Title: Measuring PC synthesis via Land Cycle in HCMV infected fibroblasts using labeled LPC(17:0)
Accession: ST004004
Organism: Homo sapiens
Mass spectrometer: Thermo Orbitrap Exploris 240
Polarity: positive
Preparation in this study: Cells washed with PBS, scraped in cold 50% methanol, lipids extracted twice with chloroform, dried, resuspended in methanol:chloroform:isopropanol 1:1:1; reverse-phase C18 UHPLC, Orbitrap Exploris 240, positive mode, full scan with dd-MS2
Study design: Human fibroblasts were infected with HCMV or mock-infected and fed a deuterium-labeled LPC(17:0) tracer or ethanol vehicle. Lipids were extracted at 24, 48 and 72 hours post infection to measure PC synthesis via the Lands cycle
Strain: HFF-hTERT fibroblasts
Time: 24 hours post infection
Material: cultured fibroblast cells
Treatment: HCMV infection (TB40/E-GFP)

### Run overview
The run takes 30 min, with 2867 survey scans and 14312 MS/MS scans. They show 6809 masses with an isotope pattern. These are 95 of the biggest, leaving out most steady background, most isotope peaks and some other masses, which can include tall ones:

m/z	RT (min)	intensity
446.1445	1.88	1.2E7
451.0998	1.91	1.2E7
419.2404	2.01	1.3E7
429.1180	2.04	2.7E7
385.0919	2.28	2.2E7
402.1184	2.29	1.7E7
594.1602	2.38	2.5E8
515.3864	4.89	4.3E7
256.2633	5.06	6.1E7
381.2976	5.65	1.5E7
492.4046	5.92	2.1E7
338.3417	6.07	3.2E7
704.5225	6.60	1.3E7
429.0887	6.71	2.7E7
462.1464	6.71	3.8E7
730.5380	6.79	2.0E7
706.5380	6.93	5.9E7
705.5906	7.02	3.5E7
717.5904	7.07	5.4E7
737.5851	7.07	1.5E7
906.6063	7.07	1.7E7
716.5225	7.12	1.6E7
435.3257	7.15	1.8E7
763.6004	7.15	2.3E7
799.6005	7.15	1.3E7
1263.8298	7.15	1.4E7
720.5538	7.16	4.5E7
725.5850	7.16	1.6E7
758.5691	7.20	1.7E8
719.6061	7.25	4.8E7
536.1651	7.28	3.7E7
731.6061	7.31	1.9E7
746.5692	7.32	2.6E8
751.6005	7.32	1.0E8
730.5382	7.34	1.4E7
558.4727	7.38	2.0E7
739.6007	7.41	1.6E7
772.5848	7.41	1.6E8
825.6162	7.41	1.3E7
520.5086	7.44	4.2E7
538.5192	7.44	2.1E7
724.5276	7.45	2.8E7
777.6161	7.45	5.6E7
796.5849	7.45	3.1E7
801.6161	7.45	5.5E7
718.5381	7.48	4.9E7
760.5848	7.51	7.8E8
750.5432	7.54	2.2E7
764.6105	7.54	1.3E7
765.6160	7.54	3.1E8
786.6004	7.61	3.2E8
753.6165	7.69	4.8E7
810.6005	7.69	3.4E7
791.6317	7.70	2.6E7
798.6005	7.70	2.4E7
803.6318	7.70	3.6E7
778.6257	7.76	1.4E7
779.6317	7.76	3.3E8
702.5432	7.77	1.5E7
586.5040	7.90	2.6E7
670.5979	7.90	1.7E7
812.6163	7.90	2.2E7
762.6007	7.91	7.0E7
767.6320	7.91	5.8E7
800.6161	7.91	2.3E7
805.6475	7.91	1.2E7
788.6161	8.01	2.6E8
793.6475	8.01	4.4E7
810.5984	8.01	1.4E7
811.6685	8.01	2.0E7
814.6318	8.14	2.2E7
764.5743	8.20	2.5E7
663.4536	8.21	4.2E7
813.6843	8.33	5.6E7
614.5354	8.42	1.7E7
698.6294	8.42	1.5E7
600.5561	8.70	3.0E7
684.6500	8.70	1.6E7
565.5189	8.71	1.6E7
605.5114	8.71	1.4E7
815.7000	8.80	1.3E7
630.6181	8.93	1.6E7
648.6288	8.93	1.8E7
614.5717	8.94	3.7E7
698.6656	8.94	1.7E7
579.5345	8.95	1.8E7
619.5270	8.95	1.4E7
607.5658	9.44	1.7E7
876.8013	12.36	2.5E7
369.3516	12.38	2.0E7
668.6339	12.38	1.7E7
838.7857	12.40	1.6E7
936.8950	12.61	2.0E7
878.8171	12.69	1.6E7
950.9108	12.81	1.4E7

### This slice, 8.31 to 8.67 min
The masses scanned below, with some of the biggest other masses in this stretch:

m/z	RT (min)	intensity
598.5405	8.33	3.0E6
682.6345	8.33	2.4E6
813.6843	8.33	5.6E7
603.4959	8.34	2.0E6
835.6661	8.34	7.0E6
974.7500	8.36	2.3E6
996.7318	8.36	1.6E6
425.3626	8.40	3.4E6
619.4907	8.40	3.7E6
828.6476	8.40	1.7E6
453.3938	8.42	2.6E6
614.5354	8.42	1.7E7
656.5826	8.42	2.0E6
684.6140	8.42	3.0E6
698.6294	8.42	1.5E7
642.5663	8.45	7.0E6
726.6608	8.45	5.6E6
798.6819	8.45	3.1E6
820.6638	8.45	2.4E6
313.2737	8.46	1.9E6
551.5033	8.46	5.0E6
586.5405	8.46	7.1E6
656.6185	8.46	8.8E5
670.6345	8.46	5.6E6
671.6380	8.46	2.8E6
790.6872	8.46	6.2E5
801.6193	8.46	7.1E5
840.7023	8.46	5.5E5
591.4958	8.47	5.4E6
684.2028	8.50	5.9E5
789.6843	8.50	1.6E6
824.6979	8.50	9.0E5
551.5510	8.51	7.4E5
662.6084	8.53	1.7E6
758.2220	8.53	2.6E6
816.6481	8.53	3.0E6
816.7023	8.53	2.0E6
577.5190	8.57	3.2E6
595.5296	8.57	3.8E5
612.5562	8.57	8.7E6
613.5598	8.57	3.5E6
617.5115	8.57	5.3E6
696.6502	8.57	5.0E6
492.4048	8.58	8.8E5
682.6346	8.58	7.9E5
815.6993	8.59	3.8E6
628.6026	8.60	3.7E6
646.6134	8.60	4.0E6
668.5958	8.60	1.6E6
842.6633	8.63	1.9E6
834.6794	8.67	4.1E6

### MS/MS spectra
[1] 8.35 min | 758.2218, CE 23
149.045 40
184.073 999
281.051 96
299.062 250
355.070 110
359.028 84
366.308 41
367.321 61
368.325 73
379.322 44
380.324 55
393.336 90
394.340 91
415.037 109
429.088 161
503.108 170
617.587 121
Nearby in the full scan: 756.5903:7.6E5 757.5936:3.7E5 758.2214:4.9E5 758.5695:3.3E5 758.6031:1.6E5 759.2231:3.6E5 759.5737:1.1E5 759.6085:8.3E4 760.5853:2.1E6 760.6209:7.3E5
Likely siloxane background ion. Estimated probability 0.95. The spectrum may be mixed.

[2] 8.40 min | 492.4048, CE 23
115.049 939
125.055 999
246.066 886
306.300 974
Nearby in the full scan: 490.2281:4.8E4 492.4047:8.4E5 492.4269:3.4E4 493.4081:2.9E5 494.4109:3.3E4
Ion formula probably C30H54NO4+. This scan alone may not settle the call.

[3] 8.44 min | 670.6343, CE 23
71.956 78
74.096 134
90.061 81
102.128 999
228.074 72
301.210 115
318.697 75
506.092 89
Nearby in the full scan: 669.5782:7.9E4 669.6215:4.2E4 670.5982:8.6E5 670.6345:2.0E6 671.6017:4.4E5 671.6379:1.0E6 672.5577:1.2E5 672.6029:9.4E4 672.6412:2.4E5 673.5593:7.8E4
Tentatively the lipid Cer 41:0;O4 (C41H83NO5, [M+H]+). This scan alone may not settle the call. Estimated probability 0.58.

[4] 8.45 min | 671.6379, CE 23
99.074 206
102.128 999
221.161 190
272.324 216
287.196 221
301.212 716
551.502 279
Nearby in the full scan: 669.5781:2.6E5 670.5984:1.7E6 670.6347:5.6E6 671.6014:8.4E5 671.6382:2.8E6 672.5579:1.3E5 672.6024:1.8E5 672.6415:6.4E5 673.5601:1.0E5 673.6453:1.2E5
Ion formula probably C41H84NO5+. What was isolated is the M+1 isotope of that ion.

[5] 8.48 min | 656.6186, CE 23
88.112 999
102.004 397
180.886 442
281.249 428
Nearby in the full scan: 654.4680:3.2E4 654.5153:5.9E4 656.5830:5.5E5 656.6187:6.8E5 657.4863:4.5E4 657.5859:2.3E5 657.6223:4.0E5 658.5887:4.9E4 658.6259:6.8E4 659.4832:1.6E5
Ion formula C40H82NO5+; adduct and structure open. This scan alone may not settle the call.

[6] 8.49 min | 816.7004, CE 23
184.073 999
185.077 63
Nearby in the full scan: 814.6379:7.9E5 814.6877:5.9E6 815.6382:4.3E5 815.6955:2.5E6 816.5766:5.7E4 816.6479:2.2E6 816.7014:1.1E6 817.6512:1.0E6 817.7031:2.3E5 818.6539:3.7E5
Probably SM 42:1;O2, C47H95N2O6P, as [M+H]+. What was isolated is the M+1 isotope of that ion. Estimated probability 0.86. The spectrum may be mixed.

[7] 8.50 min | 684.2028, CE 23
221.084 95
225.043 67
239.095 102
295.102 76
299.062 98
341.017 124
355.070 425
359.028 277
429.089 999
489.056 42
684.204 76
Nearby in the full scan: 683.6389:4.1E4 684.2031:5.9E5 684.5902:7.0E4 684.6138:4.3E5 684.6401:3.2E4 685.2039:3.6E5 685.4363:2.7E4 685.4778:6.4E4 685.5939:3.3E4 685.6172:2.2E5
Likely siloxane background ion. Estimated probability 0.95.

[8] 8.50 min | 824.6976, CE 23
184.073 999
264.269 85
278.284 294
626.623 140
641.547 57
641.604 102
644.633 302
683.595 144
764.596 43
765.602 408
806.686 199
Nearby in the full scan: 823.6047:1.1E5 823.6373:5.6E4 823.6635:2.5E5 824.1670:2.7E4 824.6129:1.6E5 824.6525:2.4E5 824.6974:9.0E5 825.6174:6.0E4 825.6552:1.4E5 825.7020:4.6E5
Precursor loses H2O to 806.686, C6H12O6 to 644.633. No confident formula. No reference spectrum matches.

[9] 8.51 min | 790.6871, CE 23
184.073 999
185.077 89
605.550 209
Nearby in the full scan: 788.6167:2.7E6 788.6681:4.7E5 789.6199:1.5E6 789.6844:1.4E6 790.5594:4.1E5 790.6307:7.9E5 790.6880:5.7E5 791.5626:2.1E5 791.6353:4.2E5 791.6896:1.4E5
Lipid SM 40:0;O2 (C45H93N2O6P, [M+H]+); chains and positions are not fixed. What was isolated is the M+1 isotope of that ion. Estimated probability 0.91. The spectrum may be mixed.

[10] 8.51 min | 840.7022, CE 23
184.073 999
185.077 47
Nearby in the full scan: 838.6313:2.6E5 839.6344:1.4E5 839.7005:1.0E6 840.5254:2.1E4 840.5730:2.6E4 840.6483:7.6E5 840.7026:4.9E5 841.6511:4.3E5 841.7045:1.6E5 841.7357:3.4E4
Probably SM 44:3;O2, C49H95N2O6P, as [M+H]+. What was isolated is the M+1 isotope of that ion. Estimated probability 0.79. The spectrum may be mixed.

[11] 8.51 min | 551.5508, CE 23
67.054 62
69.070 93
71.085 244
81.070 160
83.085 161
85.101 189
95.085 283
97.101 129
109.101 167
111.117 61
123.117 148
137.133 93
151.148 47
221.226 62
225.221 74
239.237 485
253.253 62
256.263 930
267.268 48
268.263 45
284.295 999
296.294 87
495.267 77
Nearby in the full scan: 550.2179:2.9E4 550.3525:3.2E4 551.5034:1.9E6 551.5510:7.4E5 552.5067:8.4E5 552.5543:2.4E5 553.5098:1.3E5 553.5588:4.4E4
Assigned product ions: 284.295 C18H38NO+, 256.263 C16H34NO+, 239.237 C16H31O+, 95.085 C7H11+. Tentatively N-[(hexadecanoylamino)methyl]octadecanamide, CCCCCCCCCCCCCCCCCC(=O)NCNC(=O)CCCCCCCCCCCCCCC or a related isomer (C35H70N2O2, [M+H]+). Estimated probability 0.64. Class: Fatty Acyls. The spectrum may be mixed.

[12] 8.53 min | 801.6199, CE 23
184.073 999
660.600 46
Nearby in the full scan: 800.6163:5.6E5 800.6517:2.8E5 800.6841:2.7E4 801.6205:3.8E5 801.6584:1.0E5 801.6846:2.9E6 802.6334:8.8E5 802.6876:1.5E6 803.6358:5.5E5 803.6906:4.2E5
Ion formula probably C45H87NO8P+. The spectrum may be mixed.

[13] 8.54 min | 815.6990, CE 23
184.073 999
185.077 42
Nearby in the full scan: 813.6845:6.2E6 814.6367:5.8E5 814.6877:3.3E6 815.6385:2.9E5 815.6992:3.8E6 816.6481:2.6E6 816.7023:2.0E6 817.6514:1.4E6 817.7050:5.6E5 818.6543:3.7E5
Probably SM 42:1;O2, C47H95N2O6P, as [M+H]+. Estimated probability 0.84.

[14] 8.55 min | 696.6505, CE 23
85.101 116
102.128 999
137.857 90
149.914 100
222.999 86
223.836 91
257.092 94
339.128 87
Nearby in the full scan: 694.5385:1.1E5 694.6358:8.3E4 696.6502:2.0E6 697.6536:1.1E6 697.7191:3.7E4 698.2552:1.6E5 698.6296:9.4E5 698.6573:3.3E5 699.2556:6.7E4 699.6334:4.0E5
Ion formula probably C43H86NO5+. Estimated probability 0.84.

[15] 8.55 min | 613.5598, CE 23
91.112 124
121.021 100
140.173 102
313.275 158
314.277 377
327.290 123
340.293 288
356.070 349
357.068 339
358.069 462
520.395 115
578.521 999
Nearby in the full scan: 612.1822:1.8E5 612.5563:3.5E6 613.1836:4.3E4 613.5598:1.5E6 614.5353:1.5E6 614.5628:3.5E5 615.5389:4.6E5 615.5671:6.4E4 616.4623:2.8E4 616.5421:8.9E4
Precursor loses H2O + NH3 to 578.521. Ion formula C37H74NO5+; adduct and structure open. What was isolated is the M+1 isotope of that ion.

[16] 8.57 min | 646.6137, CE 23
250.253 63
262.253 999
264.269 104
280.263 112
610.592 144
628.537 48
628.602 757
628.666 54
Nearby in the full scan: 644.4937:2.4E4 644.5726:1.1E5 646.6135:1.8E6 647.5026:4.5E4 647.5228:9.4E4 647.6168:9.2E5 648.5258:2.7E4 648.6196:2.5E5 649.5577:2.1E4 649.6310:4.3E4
Fragment formulas: 628.602 C42H78NO2+, 610.592 C42H76NO+, 280.263 C18H34NO+, 264.269 C18H34N+, 262.253 C18H32N+, 250.253 C17H32N+. C42H80NO3+; most likely C42H79NO3 as [M+H]+. No structure assigned. Estimated probability 0.95. Class: Sphingolipids.

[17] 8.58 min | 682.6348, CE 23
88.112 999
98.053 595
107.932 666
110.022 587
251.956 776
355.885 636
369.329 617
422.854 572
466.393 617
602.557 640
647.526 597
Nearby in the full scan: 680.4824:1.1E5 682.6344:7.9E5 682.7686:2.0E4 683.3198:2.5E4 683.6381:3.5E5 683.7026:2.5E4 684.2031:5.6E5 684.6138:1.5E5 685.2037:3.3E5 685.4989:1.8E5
Ion formula probably C42H84NO5+. Much of the strong signal is not assigned to this ion.

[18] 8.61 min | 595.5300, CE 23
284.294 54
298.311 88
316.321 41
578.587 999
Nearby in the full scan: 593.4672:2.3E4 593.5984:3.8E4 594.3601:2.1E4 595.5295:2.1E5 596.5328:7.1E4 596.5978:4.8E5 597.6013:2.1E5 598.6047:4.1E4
Ion formula probably C37H71O5+. This ion alone may not settle the call. Much of the strong signal is not assigned to this ion.

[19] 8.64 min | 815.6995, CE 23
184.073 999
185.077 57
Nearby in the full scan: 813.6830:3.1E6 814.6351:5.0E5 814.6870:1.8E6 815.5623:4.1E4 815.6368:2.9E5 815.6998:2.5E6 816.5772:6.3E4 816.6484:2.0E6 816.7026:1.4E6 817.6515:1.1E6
Probably SM 42:1;O2, C47H95N2O6P, as [M+H]+. Estimated probability 0.84.

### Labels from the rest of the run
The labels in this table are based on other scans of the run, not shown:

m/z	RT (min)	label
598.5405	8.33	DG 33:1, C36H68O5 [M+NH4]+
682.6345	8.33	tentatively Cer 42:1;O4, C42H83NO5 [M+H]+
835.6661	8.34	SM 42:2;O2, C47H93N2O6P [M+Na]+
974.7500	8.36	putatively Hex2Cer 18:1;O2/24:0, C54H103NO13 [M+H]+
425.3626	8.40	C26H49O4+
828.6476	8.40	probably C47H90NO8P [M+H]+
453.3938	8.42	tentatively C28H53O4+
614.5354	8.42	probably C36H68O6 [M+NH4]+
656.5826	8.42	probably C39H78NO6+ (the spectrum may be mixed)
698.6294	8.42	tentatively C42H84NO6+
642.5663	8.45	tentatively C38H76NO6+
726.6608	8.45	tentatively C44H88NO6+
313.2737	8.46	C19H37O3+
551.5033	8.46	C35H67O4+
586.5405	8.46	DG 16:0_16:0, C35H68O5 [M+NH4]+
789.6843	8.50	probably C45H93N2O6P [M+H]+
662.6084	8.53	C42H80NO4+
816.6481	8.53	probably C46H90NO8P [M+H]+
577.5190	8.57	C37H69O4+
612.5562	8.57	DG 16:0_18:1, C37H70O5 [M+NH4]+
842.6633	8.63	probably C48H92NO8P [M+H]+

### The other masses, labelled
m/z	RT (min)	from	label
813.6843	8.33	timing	probably [M+H]+ of the molecule that gives 835.6661 (SM 42:2;O2)
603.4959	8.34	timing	probably [M+Na]+ of the molecule that gives 598.5405 (DG 33:1)
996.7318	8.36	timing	probably [M+Na]+ of the molecule that gives 974.7500 (putatively Hex2Cer 18:1;O2/24:0)
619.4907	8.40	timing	probably [M+Na]+ of the molecule that gives 614.5354 (C36H68O6)
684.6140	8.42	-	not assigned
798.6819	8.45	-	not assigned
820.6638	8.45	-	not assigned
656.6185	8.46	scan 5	probably C40H82NO5+
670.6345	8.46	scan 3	tentatively Cer 41:0;O4, C41H83NO5 [M+H]+
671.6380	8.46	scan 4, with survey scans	probably an isotope peak of 670.6345
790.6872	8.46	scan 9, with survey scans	probably an isotope peak of 789.6843
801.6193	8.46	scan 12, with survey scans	probably an isotope peak of 800.6166
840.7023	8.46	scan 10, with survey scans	probably an isotope peak of 839.7006
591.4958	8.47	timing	probably [M+Na]+ of the molecule that gives 586.5405 (DG 16:0_16:0)
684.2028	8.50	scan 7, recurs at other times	probably a siloxane background ion (perhaps background, or a peak's tail)
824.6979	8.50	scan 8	not assigned
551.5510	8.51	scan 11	tentatively N-[(hexadecanoylamino)methyl]octadecanamide or an isomer, C35H70N2O2 [M+H]+ (the spectrum may be mixed)
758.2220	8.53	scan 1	probably a siloxane background ion
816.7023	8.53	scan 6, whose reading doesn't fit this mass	not assigned
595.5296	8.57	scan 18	tentatively C37H71O5+ (the spectrum may be mixed)
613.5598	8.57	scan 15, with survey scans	probably an isotope peak of 612.5562
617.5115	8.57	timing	probably [M+Na]+ of the molecule that gives 612.5562 (DG 16:0_18:1)
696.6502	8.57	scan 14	tentatively C43H86NO5+
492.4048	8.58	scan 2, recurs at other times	tentatively C30H54NO4+ (perhaps background, or a peak's tail)
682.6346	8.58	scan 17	tentatively C42H84NO5+ (the spectrum may be mixed)
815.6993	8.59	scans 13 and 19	likely SM 42:1;O2, C47H95N2O6P [M+H]+
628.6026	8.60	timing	probably [M+H-H2O]+ of the molecule that gives 646.6134 (C42H79NO3)
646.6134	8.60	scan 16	probably C42H79NO3 [M+H]+
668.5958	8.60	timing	probably [M+Na]+ of the molecule that gives 646.6134 (C42H79NO3)
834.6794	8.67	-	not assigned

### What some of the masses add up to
- At 8.33 min, 2 masses probably come from one molecule, DG 33:1 (C36H68O5): 598.5405 [M+NH4]+ and 603.4959 [M+Na]+.
- At 8.34 min, 2 masses probably come from one molecule, SM 42:2;O2 (C47H93N2O6P): 835.6661 [M+Na]+ and 813.6843 [M+H]+.
- At 8.36 min, 2 masses probably come from one molecule, putatively Hex2Cer 18:1;O2/24:0 (C54H103NO13): 974.7500 [M+H]+ and 996.7318 [M+Na]+.
- At 8.42 min, 2 masses probably come from one molecule, C36H68O6: 614.5354 [M+NH4]+ and 619.4907 [M+Na]+.
- At 8.46 min, 2 masses probably come from one molecule, DG 16:0_16:0 (C35H68O5): 586.5405 [M+NH4]+ and 591.4958 [M+Na]+.
- At 8.57 min, 2 masses probably come from one molecule, DG 16:0_18:1 (C37H70O5): 612.5562 [M+NH4]+ and 617.5115 [M+Na]+.
- At 8.60 min, 3 masses probably come from one molecule, C42H79NO3: 646.6134 [M+H]+, 668.5958 [M+Na]+ and 628.6026 [M+H-H2O]+.